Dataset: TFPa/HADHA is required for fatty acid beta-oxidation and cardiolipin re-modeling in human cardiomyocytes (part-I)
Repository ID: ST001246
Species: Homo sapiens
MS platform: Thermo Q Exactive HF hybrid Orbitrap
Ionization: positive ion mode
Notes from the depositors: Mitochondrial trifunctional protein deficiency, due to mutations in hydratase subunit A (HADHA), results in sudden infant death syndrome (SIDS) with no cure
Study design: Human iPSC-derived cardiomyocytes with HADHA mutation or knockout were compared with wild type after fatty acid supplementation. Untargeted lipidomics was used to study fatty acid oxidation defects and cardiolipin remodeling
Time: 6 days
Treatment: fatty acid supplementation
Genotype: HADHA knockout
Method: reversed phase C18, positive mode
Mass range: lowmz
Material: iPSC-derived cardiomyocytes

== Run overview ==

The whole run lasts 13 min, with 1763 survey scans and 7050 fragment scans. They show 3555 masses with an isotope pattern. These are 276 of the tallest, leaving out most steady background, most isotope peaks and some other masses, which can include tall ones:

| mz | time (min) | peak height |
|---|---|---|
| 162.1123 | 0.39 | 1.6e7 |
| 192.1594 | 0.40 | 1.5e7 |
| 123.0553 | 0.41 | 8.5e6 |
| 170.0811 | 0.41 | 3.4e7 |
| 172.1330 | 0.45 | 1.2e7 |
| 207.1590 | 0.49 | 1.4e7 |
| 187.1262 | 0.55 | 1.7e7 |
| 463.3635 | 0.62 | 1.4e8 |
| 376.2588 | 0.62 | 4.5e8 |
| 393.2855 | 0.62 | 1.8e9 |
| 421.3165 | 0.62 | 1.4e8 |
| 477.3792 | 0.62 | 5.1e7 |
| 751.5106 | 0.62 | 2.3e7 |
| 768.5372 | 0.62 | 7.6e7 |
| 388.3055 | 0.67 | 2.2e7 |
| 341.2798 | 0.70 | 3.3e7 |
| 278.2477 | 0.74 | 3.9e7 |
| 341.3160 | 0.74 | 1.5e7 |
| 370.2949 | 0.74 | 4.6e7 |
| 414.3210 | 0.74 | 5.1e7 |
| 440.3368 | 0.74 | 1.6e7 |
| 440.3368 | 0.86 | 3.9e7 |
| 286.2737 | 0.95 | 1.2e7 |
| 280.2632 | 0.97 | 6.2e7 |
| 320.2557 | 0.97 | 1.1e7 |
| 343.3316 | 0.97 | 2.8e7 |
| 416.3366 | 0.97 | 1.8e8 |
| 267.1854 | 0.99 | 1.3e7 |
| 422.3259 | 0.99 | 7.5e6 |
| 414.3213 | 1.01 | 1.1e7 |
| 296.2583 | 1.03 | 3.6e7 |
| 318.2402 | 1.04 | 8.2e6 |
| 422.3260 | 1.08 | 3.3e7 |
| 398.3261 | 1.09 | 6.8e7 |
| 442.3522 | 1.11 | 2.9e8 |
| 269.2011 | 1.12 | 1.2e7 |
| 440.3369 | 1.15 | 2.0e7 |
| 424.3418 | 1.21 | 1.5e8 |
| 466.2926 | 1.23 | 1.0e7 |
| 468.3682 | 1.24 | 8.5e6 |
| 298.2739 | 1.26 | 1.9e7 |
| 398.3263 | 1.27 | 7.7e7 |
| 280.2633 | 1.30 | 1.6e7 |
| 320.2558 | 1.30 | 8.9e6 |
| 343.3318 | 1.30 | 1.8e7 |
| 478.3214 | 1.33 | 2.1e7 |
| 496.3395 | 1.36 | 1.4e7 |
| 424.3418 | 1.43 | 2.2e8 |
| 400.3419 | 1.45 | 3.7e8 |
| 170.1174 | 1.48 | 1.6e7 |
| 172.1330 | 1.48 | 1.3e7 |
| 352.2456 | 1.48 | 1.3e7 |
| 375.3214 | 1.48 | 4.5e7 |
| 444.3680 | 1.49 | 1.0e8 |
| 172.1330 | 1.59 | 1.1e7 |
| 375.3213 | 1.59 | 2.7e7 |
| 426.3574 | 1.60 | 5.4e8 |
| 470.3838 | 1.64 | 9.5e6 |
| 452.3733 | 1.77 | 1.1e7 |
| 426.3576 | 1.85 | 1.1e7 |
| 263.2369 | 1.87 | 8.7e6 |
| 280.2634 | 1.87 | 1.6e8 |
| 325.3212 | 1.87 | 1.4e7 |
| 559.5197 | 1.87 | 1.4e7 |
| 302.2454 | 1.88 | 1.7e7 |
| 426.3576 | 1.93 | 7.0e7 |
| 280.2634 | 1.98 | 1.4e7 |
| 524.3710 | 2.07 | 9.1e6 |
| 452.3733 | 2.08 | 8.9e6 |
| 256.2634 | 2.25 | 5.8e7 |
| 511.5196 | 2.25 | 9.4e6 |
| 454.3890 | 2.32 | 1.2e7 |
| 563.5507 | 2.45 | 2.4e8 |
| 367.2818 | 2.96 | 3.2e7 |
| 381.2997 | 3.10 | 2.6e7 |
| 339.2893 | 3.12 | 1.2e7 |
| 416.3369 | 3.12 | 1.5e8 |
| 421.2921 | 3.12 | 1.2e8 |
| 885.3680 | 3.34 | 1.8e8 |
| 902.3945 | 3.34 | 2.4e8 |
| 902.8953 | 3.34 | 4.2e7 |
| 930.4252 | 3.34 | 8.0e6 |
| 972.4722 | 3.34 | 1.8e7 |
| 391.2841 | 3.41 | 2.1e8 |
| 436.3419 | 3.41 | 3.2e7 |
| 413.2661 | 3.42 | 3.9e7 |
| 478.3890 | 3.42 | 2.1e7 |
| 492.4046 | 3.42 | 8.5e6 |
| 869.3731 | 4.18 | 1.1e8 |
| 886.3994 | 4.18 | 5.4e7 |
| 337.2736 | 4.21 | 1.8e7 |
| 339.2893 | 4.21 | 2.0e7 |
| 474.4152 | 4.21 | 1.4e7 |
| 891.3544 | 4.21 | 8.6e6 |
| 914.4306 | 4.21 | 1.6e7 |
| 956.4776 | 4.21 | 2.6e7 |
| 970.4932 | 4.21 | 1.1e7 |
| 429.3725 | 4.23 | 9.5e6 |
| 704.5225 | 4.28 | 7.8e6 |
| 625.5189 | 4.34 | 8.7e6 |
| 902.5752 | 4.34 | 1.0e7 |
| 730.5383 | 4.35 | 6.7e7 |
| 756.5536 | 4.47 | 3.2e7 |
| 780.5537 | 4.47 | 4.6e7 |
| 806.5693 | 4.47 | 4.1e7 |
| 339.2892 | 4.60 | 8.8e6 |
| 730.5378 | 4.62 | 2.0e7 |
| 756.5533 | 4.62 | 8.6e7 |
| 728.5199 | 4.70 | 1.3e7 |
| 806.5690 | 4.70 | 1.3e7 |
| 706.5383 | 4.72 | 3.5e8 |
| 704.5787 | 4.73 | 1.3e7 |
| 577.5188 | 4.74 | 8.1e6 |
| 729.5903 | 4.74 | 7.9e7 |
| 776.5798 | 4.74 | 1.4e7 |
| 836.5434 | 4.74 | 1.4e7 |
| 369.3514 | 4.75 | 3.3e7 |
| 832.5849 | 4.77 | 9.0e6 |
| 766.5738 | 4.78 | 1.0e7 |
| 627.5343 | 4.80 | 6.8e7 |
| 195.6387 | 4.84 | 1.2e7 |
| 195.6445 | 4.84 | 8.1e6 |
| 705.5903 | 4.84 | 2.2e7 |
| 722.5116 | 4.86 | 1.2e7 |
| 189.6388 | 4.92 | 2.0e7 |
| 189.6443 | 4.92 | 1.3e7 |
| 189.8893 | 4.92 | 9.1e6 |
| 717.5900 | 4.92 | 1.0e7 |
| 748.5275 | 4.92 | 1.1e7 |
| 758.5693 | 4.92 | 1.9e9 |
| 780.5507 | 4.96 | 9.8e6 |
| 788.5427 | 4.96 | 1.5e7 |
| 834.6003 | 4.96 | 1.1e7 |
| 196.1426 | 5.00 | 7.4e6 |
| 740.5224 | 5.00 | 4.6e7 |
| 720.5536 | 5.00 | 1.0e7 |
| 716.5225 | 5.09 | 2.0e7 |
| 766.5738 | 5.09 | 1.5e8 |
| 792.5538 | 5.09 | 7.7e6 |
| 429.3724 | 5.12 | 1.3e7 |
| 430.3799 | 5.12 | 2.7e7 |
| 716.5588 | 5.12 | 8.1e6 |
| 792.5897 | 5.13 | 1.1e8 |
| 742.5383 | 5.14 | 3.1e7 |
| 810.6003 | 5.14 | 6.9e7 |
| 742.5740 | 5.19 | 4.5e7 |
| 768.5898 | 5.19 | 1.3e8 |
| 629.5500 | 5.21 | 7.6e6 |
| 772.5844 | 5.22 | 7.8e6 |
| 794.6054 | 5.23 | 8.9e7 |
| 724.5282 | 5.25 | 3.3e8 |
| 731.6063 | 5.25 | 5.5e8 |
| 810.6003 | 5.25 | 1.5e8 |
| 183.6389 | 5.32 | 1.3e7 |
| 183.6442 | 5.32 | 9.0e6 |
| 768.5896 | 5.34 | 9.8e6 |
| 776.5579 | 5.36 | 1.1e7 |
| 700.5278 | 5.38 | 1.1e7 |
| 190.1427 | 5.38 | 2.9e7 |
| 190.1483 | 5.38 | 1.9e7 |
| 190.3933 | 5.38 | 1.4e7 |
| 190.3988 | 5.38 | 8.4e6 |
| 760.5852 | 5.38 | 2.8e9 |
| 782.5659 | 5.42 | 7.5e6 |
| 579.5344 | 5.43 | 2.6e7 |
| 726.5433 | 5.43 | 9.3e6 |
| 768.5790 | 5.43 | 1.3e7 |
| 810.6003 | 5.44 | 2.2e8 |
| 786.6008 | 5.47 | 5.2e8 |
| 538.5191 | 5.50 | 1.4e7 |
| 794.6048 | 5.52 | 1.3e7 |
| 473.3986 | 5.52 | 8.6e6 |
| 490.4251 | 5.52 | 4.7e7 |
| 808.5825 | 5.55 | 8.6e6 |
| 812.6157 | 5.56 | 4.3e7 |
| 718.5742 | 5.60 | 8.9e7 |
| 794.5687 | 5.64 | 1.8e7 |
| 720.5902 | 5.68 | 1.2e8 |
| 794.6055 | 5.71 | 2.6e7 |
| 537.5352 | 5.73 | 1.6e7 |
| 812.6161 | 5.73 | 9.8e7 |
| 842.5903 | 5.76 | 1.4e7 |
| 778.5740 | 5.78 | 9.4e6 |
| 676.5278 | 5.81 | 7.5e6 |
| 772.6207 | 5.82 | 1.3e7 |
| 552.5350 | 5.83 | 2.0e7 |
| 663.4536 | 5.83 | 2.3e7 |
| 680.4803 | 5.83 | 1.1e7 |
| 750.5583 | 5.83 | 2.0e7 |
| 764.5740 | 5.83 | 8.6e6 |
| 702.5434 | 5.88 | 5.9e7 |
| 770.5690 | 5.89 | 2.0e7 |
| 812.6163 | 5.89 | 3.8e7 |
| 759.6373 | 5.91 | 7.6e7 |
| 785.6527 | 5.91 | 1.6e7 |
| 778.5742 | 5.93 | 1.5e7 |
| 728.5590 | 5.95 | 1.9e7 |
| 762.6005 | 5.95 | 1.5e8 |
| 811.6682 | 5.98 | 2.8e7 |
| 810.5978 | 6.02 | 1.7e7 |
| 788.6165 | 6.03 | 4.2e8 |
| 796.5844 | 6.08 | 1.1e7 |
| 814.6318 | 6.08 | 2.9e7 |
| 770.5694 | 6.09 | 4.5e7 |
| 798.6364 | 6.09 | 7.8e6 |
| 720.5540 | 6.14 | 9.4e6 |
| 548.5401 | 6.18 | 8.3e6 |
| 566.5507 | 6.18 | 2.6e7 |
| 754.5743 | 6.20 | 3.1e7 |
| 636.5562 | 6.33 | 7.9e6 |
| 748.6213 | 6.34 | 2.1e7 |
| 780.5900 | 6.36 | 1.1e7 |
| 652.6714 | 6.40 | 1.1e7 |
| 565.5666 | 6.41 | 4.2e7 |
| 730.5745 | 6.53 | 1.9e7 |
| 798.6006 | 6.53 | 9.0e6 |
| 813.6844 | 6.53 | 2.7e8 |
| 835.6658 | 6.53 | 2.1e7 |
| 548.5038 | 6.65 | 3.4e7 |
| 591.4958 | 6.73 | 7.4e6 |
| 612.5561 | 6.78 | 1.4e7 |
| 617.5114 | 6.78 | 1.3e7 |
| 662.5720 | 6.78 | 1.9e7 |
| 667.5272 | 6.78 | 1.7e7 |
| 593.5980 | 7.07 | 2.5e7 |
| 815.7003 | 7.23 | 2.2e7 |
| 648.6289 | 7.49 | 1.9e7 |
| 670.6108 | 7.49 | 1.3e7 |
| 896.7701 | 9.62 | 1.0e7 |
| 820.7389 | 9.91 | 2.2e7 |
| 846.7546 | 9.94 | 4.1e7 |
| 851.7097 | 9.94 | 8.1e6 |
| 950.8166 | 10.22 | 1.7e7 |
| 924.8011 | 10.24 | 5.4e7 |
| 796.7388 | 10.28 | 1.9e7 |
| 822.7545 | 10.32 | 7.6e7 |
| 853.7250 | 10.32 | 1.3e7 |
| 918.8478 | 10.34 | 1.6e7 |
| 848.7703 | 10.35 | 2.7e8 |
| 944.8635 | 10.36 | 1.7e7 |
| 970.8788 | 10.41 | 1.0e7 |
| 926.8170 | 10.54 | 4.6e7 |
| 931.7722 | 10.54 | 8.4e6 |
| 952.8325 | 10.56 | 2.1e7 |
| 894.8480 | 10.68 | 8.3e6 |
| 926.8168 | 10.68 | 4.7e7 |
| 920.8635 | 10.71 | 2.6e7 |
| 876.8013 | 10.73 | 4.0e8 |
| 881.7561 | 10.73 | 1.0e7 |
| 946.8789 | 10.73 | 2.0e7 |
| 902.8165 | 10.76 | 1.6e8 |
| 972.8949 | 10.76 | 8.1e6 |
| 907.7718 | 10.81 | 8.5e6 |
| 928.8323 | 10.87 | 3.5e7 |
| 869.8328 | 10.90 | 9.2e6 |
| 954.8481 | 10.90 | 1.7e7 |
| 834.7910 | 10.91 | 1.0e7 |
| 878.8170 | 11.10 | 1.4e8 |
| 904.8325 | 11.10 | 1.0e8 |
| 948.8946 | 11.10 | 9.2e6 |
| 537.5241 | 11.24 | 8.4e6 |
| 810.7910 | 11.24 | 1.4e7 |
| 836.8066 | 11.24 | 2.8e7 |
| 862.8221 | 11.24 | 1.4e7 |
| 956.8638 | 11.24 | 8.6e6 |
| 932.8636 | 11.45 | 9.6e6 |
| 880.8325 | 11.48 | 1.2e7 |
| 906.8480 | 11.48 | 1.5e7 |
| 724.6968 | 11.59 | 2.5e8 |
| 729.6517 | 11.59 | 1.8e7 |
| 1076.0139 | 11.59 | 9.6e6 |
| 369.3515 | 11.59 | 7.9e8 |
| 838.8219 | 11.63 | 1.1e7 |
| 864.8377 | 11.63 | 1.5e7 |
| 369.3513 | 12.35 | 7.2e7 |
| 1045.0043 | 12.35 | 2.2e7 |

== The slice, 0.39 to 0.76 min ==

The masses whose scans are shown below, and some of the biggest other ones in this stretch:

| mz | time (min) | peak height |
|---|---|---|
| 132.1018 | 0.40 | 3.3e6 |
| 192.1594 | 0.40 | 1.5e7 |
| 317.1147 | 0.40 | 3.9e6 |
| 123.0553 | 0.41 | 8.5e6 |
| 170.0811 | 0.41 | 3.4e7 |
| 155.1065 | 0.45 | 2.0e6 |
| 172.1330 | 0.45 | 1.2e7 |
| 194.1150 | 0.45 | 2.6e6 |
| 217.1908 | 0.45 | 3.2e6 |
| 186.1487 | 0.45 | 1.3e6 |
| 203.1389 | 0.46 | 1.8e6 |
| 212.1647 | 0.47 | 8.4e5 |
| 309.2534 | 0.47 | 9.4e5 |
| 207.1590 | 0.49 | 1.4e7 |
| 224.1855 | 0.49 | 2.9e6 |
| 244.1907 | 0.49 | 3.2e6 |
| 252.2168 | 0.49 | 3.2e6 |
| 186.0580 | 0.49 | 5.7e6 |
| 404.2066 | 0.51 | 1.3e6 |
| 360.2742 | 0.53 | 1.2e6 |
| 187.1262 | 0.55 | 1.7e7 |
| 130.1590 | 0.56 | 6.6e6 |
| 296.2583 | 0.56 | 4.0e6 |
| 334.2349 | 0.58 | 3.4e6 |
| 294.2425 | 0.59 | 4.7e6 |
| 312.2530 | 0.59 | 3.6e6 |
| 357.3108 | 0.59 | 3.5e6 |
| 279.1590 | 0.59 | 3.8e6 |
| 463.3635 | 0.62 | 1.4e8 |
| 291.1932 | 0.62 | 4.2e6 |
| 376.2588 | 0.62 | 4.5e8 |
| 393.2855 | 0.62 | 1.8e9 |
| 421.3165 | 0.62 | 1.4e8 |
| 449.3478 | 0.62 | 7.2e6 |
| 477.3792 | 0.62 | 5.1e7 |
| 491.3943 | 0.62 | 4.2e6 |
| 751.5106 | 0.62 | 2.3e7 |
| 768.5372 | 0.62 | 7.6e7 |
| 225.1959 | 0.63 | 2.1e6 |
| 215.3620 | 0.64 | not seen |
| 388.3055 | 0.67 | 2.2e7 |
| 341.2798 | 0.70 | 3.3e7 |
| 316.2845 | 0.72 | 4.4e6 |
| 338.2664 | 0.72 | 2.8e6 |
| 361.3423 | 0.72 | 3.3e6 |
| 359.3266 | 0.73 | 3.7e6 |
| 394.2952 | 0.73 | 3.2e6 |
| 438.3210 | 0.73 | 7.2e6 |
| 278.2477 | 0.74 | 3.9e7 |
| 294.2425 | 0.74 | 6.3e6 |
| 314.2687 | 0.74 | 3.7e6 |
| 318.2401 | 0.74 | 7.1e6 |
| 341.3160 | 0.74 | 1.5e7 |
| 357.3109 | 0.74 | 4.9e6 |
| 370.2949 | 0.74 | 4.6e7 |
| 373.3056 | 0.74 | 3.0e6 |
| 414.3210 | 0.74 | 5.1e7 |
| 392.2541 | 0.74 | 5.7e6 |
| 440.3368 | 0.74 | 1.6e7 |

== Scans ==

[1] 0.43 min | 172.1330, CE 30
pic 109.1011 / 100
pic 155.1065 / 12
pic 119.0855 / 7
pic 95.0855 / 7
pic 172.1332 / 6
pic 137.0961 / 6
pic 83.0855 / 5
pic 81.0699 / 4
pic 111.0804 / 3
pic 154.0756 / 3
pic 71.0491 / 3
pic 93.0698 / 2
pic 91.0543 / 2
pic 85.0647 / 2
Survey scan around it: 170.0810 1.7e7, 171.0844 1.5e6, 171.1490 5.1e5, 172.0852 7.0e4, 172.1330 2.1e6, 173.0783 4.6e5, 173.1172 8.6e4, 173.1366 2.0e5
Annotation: The ion is C9H18NO2+. (p = 1.00).
Assigned peaks: 81.0699: C6H9+; 83.0855: C6H11+; 95.0855: C7H11+; 109.1011: C8H13+; 119.0855: C9H11+; 137.0961: C9H13O+; 155.1065: C9H15O2+; 172.1332: precursor

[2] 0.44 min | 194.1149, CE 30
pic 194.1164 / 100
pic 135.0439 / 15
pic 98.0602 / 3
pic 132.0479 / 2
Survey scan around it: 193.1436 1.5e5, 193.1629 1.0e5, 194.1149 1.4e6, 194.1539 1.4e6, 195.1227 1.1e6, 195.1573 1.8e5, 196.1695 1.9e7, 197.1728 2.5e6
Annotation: Comes out with scan 1, and together they fit one molecule, C9H17NO2, as [M+H]+ there and [M+Na]+ here. That would make the ion C9H17NNaO2+.

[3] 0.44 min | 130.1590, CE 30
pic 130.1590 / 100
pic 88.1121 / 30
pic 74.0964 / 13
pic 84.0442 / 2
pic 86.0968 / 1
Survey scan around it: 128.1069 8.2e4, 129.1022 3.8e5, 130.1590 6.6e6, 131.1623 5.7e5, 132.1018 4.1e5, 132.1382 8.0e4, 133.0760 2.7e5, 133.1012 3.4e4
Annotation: The ion is C8H20N+. (p = 1.00). Likely class: Organonitrogen compounds.
Assigned peaks: 74.0964: C4H12N+; 88.1121: C5H14N+; 130.1590: precursor

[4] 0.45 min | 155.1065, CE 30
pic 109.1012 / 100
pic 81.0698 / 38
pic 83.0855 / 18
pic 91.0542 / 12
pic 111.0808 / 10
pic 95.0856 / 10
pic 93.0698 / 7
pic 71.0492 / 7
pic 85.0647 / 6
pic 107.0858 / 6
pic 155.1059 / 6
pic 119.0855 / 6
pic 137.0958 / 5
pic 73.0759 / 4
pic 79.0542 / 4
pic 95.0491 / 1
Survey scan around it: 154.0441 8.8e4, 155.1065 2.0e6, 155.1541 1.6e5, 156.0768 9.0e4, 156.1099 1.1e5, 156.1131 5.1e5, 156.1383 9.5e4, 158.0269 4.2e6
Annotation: Appears at about the same time as scan 1, and together they fit one molecule, C9H17NO2, as [M+H]+ there and [M+H-NH3]+ here. The ion is then C9H15O2+.
Assigned peaks: 71.0492: C4H7O+; 81.0698: C6H9+; 83.0855: C6H11+; 85.0647: C5H9O+; 91.0542: C7H7+; 93.0698: C7H9+; 95.0856: C7H11+; 107.0858: C8H11+; 109.1012: C8H13+; 111.0808: C7H11O+; 119.0855: C9H11+; 137.0958: C9H13O+; 155.1059: precursor

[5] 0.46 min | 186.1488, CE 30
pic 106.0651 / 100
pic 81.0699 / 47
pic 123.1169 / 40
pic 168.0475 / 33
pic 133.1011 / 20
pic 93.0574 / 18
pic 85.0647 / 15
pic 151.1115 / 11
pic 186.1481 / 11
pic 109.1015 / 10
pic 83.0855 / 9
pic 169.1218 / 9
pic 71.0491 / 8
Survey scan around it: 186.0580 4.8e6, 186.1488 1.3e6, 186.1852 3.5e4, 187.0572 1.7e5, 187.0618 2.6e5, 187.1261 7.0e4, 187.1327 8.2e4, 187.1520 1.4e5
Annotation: The ion is C10H20NO2+. (p = 1.00).
Assigned peaks: 71.0491: C4H7O+; 81.0699: C6H9+; 83.0855: C6H11+; 85.0647: C5H9O+; 93.0574: C6H7N+•; 106.0651: C7H8N+; 109.1015: C8H13+; 123.1169: C9H15+; 133.1011: C10H13+; 151.1115: C10H15O+; 169.1218: C10H17O2+; 186.1481: precursor
Ranked candidates for C10H19NO2 [M+H]+: Atagabalin, CC1CC(CN)(CC(=O)O)CC1C: 0.23; 9-oxodecanamide, CC(=O)CCCCCCCC(N)=O: 0.07; 10-oxodecanamide, NC(=O)CCCCCCCCC=O: 0.03; not listed: 0.67

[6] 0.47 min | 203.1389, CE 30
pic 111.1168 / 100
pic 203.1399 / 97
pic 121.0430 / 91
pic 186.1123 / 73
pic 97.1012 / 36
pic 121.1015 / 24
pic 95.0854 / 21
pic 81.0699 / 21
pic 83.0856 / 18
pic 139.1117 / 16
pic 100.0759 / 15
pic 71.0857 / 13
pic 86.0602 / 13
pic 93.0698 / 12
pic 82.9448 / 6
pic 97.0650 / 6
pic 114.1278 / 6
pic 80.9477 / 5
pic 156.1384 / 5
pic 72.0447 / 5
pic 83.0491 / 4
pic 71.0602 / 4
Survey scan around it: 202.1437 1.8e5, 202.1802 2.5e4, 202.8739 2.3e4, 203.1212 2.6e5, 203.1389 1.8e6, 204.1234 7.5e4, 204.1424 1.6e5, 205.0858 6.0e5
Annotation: The ion is C9H19N2O3+. A better scan would help confirm this. (p = 0.95).
Assigned peaks: 71.0602: C3H7N2+; 71.0857: C5H11+; 72.0447: C3H6NO+; 81.0699: C6H9+; 83.0491: C5H7O+; 83.0856: C6H11+; 86.0602: C4H8NO+; 93.0698: C7H9+; 95.0854: C7H11+; 97.0650: C6H9O+; 97.1012: C7H13+; 100.0759: C5H10NO+; 111.1168: C8H15+; 114.1278: C7H16N+; 186.1123: C9H16NO3+; 203.1399: precursor

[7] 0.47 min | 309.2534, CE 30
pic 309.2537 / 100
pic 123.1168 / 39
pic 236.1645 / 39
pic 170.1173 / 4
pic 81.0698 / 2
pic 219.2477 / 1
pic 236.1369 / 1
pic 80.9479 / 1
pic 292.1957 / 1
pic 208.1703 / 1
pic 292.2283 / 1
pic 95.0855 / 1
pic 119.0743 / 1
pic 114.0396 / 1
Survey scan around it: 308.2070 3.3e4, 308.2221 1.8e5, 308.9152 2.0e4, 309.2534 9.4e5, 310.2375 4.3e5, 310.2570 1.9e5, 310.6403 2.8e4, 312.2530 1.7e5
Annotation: The ion is C18H33N2O2+. (p = 0.99).
Assigned peaks: 81.0698: C6H9+; 123.1168: C9H15+; 170.1173: C9H16NO2+; 236.1645: C14H22NO2+; 309.2537: precursor

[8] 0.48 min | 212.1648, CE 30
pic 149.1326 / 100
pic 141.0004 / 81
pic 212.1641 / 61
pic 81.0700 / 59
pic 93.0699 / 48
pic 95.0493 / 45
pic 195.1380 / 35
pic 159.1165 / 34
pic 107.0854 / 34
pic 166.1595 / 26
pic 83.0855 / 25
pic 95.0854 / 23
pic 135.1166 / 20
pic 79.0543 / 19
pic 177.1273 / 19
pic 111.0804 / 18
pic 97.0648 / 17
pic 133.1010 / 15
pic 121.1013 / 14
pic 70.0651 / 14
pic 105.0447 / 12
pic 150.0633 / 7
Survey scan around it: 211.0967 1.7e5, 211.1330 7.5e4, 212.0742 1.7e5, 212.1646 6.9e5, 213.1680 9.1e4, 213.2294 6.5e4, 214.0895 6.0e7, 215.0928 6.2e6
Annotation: Likely formula C12H21NO2 ([M+H]+, ion C12H22NO2+). (p = 0.77).
Assigned peaks: 70.0651: C4H8N+; 79.0543: C6H7+; 81.0700: C6H9+; 83.0855: C6H11+; 93.0699: C7H9+; 95.0493: C6H7O+; 95.0854: C7H11+; 97.0648: C6H9O+; 107.0854: C8H11+; 111.0804: C7H11O+; 121.1013: C9H13+; 133.1010: C10H13+; 135.1166: C10H15+; 149.1326: C11H17+; 159.1165: C12H15+; 166.1595: C11H20N+; 177.1273: C12H17O+; 195.1380: C12H19O2+; 212.1641: precursor

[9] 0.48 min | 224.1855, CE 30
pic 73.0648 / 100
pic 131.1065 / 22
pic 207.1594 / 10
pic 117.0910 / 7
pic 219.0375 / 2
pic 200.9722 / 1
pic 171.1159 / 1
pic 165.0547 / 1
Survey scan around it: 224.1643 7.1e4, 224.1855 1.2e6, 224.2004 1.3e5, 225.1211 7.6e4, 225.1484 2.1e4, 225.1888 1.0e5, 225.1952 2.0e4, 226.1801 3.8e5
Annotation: Likely formula C10H22O4 ([M+NH4]+, ion C10H26NO4+). (p = 0.97). Likely class: Organooxygen compounds.
Assigned peaks: 73.0648: C4H9O+; 117.0910: C6H13O2+; 131.1065: C7H15O2+; 207.1594: C10H23O4+
Ranked candidates for C10H22O4 [M+NH4]+: COCC(C)OCC(C)OCC(C)O: 0.25; not listed: 0.75

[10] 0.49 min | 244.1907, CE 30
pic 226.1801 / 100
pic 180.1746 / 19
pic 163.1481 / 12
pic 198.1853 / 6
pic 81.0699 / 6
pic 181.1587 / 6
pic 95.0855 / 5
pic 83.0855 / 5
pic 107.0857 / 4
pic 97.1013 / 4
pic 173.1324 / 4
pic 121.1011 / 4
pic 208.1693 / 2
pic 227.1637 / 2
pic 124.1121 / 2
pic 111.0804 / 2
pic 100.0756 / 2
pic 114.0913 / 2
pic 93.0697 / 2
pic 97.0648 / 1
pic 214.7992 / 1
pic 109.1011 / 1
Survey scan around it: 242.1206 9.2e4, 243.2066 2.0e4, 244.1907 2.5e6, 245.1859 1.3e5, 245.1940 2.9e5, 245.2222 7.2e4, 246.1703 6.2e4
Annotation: Likely formula C13H25NO3 ([M+H]+, ion C13H26NO3+). (p = 0.98). Likely class: Fatty Acyls.
Assigned peaks: 81.0699: C6H9+; 83.0855: C6H11+; 95.0855: C7H11+; 163.1481: C12H19+; 180.1746: C12H22N+; 181.1587: C12H21O+; 198.1853: C12H24NO+; 226.1801: C13H24NO2+
Ranked candidates for C13H25NO3 [M+H]+: 13-amino-13-oxotridecanoic acid, NC(=O)CCCCCCCCCCCC(=O)O (in silico): 0.21; not listed: 0.79

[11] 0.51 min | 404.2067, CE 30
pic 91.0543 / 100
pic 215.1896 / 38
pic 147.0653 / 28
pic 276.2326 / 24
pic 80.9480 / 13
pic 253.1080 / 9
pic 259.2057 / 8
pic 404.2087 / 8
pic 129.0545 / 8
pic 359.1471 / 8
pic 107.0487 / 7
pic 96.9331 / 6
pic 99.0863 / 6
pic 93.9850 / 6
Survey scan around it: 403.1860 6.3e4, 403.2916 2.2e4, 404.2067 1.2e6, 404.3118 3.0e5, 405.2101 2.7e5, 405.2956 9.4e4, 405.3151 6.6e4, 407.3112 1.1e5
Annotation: The ion is C22H30NO6+. (p = 0.94).
Assigned peaks: 91.0543: C7H7+; 107.0487: C7H7O+; 129.0545: C6H9O3+; 147.0653: C6H11O4+; 259.2057: C18H27O+; 404.2087: precursor

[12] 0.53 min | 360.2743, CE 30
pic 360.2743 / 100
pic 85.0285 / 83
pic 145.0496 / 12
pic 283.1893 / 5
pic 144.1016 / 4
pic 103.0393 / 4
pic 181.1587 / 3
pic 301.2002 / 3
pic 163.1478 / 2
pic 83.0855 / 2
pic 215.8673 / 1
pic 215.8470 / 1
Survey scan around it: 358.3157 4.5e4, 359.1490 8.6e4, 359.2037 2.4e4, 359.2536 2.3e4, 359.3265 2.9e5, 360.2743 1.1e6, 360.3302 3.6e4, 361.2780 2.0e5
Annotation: Level 3: CAR 12:0;O | C19H37NO5 | [M+H]+. Only the carbons, unsaturation and extra oxygens of the chain are known.
Assigned peaks: 85.0285: C4H5O2+; 103.0393: C4H7O3+; 144.1016: C7H14NO2+; 145.0496: C6H9O4+; 360.2743: precursor

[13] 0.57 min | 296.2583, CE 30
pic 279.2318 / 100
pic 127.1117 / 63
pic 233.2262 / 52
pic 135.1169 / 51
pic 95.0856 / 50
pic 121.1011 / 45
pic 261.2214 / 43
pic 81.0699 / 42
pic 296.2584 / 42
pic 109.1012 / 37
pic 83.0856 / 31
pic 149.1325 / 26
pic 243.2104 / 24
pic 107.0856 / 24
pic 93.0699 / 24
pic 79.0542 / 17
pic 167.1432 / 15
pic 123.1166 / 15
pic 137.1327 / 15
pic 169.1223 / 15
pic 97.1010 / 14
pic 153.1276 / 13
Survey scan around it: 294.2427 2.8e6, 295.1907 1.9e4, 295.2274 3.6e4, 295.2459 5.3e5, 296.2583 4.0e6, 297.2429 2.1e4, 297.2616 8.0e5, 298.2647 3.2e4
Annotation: The ion is C18H34NO2+. (p = 1.00).
Assigned peaks: 79.0542: C6H7+; 81.0699: C6H9+; 83.0856: C6H11+; 93.0699: C7H9+; 95.0856: C7H11+; 97.1010: C7H13+; 107.0856: C8H11+; 109.1012: C8H13+; 121.1011: C9H13+; 123.1166: C9H15+; 127.1117: C8H15O+; 135.1169: C10H15+; 137.1327: C10H17+; 149.1325: C11H17+; 153.1276: C10H17O+; 167.1432: C11H19O+; 169.1223: C10H17O2+; 233.2262: C17H29+; 243.2104: C18H27+; 261.2214: C18H29O+; 279.2318: C18H31O2+; 296.2584: precursor

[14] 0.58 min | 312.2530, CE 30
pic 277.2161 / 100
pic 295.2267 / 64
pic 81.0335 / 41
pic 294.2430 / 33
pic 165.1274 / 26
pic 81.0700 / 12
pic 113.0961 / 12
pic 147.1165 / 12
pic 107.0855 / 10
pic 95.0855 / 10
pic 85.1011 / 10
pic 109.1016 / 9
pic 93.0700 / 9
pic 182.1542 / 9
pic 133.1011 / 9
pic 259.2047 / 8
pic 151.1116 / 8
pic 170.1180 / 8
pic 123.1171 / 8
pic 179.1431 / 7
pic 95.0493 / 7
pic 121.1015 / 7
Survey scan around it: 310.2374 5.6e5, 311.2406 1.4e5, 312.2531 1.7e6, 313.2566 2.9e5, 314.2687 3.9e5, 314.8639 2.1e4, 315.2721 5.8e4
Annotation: The ion is C18H34NO3+. (p = 1.00).
Assigned peaks: 81.0335: C5H5O+; 81.0700: C6H9+; 85.1011: C6H13+; 93.0700: C7H9+; 95.0493: C6H7O+; 95.0855: C7H11+; 107.0855: C8H11+; 109.1016: C8H13+; 113.0961: C7H13O+; 121.1015: C9H13+; 123.1171: C9H15+; 133.1011: C10H13+; 147.1165: C11H15+; 151.1116: C10H15O+; 165.1274: C11H17O+; 170.1180: C9H16NO2+; 179.1431: C12H19O+; 182.1542: C11H20NO+; 259.2047: C18H27O+; 277.2161: C18H29O2+; 294.2430: C18H32NO2+; 295.2267: C18H31O3+

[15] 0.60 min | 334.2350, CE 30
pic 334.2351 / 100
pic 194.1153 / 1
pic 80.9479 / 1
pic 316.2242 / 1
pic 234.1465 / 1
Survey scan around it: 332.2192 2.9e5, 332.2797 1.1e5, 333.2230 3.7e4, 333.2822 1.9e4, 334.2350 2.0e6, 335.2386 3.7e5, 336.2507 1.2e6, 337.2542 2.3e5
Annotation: Appears at about the same time as scan 14, and together they fit one molecule, C18H33NO3, as [M+H]+ there and [M+Na]+ here. That would make the ion C18H33NNaO3+.
Assigned peaks: 194.1153: C9H17NNaO2+; 234.1465: C12H21NNaO2+; 316.2242: C18H31NNaO2+; 334.2351: precursor

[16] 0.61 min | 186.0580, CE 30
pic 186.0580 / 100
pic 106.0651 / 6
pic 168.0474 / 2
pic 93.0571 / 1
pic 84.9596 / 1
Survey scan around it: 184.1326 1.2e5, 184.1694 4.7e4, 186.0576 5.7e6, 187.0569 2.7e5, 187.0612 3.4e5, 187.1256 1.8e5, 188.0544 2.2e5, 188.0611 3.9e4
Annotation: Best ion formula, uncertain: C8H12NO2S+. The call may need more than this one scan. (p = 0.74).
Assigned peaks: 93.0571: C6H7N+•; 106.0651: C7H8N+; 168.0474: C8H10NOS+; 186.0580: precursor

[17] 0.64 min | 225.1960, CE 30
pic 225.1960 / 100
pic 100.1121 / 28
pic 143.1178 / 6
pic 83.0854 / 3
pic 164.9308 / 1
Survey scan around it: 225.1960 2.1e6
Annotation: [M+H]+ of C13H24N2O: Dicyclohexylurea, O=C(NC1CCCCC1)NC1CCCCC1. (p = 0.98). Likely class: Organic carbonic acids and derivatives.
Assigned peaks: 83.0854: C6H11+; 100.1121: C6H14N+; 143.1178: C7H15N2O+; 225.1960: precursor
Ranked candidates for C13H24N2O [M+H]+: Dicyclohexylurea, O=C(NC1CCCCC1)NC1CCCCC1: 0.98; not listed: 0.02

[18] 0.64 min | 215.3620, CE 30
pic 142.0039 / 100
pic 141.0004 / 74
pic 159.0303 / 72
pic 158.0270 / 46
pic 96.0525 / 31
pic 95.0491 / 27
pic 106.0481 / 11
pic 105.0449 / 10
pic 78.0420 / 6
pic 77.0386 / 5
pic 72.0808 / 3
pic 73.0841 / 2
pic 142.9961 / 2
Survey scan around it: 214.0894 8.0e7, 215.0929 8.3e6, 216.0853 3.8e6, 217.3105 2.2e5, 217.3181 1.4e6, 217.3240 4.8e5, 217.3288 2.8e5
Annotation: Unknown.

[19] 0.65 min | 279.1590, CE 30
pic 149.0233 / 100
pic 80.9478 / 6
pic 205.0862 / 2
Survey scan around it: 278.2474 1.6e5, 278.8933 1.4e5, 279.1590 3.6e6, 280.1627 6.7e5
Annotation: Likely formula C16H22O4 ([M+H]+, ion C16H23O4+). (p = 0.77). Likely class: Benzene and substituted derivatives.
Assigned peaks: 149.0233: C8H5O3+
Ranked candidates for C16H22O4 [M+H]+: Dibutyl phthalate, CCCCOC(=O)c1ccccc1C(=O)OCCCC: 0.42; Diisobutyl phthalate, CC(C)COC(=O)c1ccccc1C(=O)OCC(C)C: 0.05; Octyl hydrogen phthalate, CCCCCCCCOC(=O)c1ccccc1C(=O)O: 0.04; not listed: 0.49

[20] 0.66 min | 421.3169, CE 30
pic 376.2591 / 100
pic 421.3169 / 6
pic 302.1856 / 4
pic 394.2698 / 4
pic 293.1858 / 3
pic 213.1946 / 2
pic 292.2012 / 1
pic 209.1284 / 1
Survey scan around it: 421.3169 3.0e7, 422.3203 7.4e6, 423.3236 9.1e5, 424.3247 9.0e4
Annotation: Formula candidates: C23H41N4O3+, score 0.81. If right, neutral C23H40N4O3, [M+H]+. Precursor loses C2H7N to 376.2591.

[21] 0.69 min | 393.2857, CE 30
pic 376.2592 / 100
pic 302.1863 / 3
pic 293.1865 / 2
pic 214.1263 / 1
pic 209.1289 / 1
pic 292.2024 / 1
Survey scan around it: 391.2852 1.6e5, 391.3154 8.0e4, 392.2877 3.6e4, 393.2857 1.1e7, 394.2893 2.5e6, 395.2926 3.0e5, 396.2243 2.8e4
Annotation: Tentatively CC(C)(C)C(=O)Nc1cc(NC(=O)C(C)(C)C)cc(NC(=O)C(C)(C)C)c1 (C21H33N3O3, [M+NH4]+). (p = 0.64). Likely class: Benzene and substituted derivatives.
Assigned peaks: 376.2592: C21H34N3O3+
Ranked candidates for C21H33N3O3 [M+NH4]+: CC(C)(C)C(=O)Nc1cc(NC(=O)C(C)(C)C)cc(NC(=O)C(C)(C)C)c1: 0.64; N-[3,5-bis(2-methylbutanoylamino)phenyl]-2-methylbutanamide, CCC(C)C(=O)Nc1cc(NC(=O)C(C)CC)cc(NC(=O)C(C)CC)c1: 0.05; not listed: 0.31

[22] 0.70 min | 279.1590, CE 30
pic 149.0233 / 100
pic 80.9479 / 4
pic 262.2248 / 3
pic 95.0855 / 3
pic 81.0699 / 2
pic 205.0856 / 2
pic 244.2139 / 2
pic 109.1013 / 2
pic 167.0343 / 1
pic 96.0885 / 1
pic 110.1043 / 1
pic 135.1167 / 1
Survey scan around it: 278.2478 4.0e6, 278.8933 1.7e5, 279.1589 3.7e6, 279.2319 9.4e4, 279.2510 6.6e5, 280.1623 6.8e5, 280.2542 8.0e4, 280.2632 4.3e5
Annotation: Tentatively Dibutyl phthalate, CCCCOC(=O)c1ccccc1C(=O)OCCCC or a related isomer (C16H22O4, [M+H]+). (p = 0.51). Likely class: Benzene and substituted derivatives.
Assigned peaks: 149.0233: C8H5O3+

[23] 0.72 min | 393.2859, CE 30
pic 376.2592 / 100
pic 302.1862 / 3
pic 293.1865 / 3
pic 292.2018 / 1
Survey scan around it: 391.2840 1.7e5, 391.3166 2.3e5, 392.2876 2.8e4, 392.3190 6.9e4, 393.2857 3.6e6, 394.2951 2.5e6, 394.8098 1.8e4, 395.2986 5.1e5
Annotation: Best ion formula, uncertain: C21H37N4O3+. (p = 0.68).
Assigned peaks: 376.2592: C21H34N3O3+
Ranked candidates for C21H33N3O3 [M+NH4]+: CC(C)(C)C(=O)Nc1cc(NC(=O)C(C)(C)C)cc(NC(=O)C(C)(C)C)c1: 0.50; not listed: 0.50

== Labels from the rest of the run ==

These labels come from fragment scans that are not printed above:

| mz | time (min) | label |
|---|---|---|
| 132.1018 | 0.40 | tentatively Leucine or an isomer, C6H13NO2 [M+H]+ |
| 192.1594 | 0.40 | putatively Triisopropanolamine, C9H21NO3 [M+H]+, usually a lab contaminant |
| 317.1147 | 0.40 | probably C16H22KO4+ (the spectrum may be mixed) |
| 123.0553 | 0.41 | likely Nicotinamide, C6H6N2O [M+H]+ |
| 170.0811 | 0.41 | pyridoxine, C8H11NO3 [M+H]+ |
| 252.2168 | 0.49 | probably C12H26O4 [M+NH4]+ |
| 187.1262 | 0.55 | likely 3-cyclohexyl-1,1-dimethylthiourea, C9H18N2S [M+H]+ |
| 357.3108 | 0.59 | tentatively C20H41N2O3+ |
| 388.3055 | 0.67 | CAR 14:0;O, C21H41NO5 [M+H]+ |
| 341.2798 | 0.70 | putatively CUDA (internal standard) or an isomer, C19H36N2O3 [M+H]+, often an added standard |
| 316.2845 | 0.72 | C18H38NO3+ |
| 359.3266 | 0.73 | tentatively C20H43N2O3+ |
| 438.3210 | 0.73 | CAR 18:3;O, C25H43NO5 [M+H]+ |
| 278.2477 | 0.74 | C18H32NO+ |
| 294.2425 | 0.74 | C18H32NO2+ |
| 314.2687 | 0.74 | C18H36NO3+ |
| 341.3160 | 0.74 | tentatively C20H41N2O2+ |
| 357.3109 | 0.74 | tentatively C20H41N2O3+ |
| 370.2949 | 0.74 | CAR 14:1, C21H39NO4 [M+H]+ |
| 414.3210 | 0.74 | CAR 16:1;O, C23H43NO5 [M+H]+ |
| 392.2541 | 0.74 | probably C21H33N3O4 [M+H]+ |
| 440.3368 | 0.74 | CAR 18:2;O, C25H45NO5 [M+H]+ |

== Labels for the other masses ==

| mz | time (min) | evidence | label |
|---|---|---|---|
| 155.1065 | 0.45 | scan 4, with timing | probably [M+H-NH3]+ of the molecule that gives 172.1330 (C9H17NO2) |
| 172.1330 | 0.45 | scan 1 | C9H18NO2+, which with 194.1150 and 155.1065 fits [M+H]+ of C9H17NO2 |
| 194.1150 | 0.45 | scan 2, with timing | probably [M+Na]+ of the molecule that gives 172.1330 (C9H17NO2) |
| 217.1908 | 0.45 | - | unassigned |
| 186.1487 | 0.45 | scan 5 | C10H20NO2+ |
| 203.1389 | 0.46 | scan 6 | probably C9H19N2O3+ |
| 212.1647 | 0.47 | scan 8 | probably C12H21NO2 [M+H]+ |
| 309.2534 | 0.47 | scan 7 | C18H33N2O2+ |
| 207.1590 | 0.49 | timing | probably [M+H]+ of the molecule that gives 224.1855 (C10H22O4) |
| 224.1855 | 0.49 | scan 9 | probably C10H22O4 [M+NH4]+ |
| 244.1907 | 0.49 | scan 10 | probably C13H25NO3 [M+H]+ |
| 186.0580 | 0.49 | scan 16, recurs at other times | tentatively C8H12NO2S+ (perhaps background, or a peak's tail) |
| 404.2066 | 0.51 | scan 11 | C22H30NO6+ |
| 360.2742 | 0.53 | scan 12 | CAR 12:0;O, C19H37NO5 [M+H]+ |
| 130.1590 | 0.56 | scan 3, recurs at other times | C8H20N+ (perhaps background, or a peak's tail) |
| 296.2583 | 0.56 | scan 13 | C18H34NO2+ |
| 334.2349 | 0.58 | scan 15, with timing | probably [M+Na]+ of the molecule that gives 312.2530 (C18H33NO3) |
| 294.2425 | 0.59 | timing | probably [M+H-H2O]+ of the molecule that gives 312.2530 (C18H33NO3) |
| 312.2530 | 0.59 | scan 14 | C18H34NO3+, which with 334.2349 and 294.2425 fits [M+H]+ of C18H33NO3 |
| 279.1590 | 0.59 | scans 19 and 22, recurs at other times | tentatively Dibutyl phthalate or an isomer, C16H22O4 [M+H]+, usually a lab contaminant (perhaps background, or a peak's tail) |
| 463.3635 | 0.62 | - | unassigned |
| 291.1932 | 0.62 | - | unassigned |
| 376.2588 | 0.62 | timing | probably [M+H]+ of the molecule that gives 393.2855 (C21H33N3O3), usually a lab contaminant |
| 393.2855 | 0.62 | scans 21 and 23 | tentatively CC(C)(C)C(=O)Nc1cc(NC(=O)C(C)(C)C)cc(NC(=O)C(C)(C)C)c1, C21H33N3O3 [M+NH4]+, usually a lab contaminant |
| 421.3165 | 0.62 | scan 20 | unassigned |
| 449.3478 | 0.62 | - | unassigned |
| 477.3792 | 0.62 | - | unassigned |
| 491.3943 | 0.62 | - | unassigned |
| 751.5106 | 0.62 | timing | probably [2M+H]+ of the molecule that gives 393.2855 (C21H33N3O3), usually a lab contaminant |
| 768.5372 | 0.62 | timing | probably [2M+NH4]+ of the molecule that gives 393.2855 (C21H33N3O3), usually a lab contaminant |
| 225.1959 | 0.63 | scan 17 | Dicyclohexylurea, C13H24N2O [M+H]+, usually a lab contaminant |
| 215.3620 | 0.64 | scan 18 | unassigned |
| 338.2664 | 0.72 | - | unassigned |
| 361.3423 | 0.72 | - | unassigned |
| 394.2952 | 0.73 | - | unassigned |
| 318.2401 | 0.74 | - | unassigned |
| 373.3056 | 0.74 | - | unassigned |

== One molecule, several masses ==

- At 0.45 min, 3 masses probably come from one molecule, C9H17NO2: 172.1330 [M+H]+, 194.1150 [M+Na]+ and 155.1065 [M+H-NH3]+.
- At 0.49 min, 2 masses probably come from one molecule, C10H22O4: 224.1855 [M+NH4]+ and 207.1590 [M+H]+.
- At 0.59 min, 3 masses probably come from one molecule, C18H33NO3: 312.2530 [M+H]+, 334.2349 [M+Na]+ and 294.2425 [M+H-H2O]+.
- At 0.62 min, 4 masses probably come from one molecule, tentatively CC(C)(C)C(=O)Nc1cc(NC(=O)C(C)(C)C)cc(NC(=O)C(C)(C)C)c1 (C21H33N3O3), usually a lab contaminant: 393.2855 [M+NH4]+, 376.2588 [M+H]+, 751.5106 [2M+H]+ and 768.5372 [2M+NH4]+.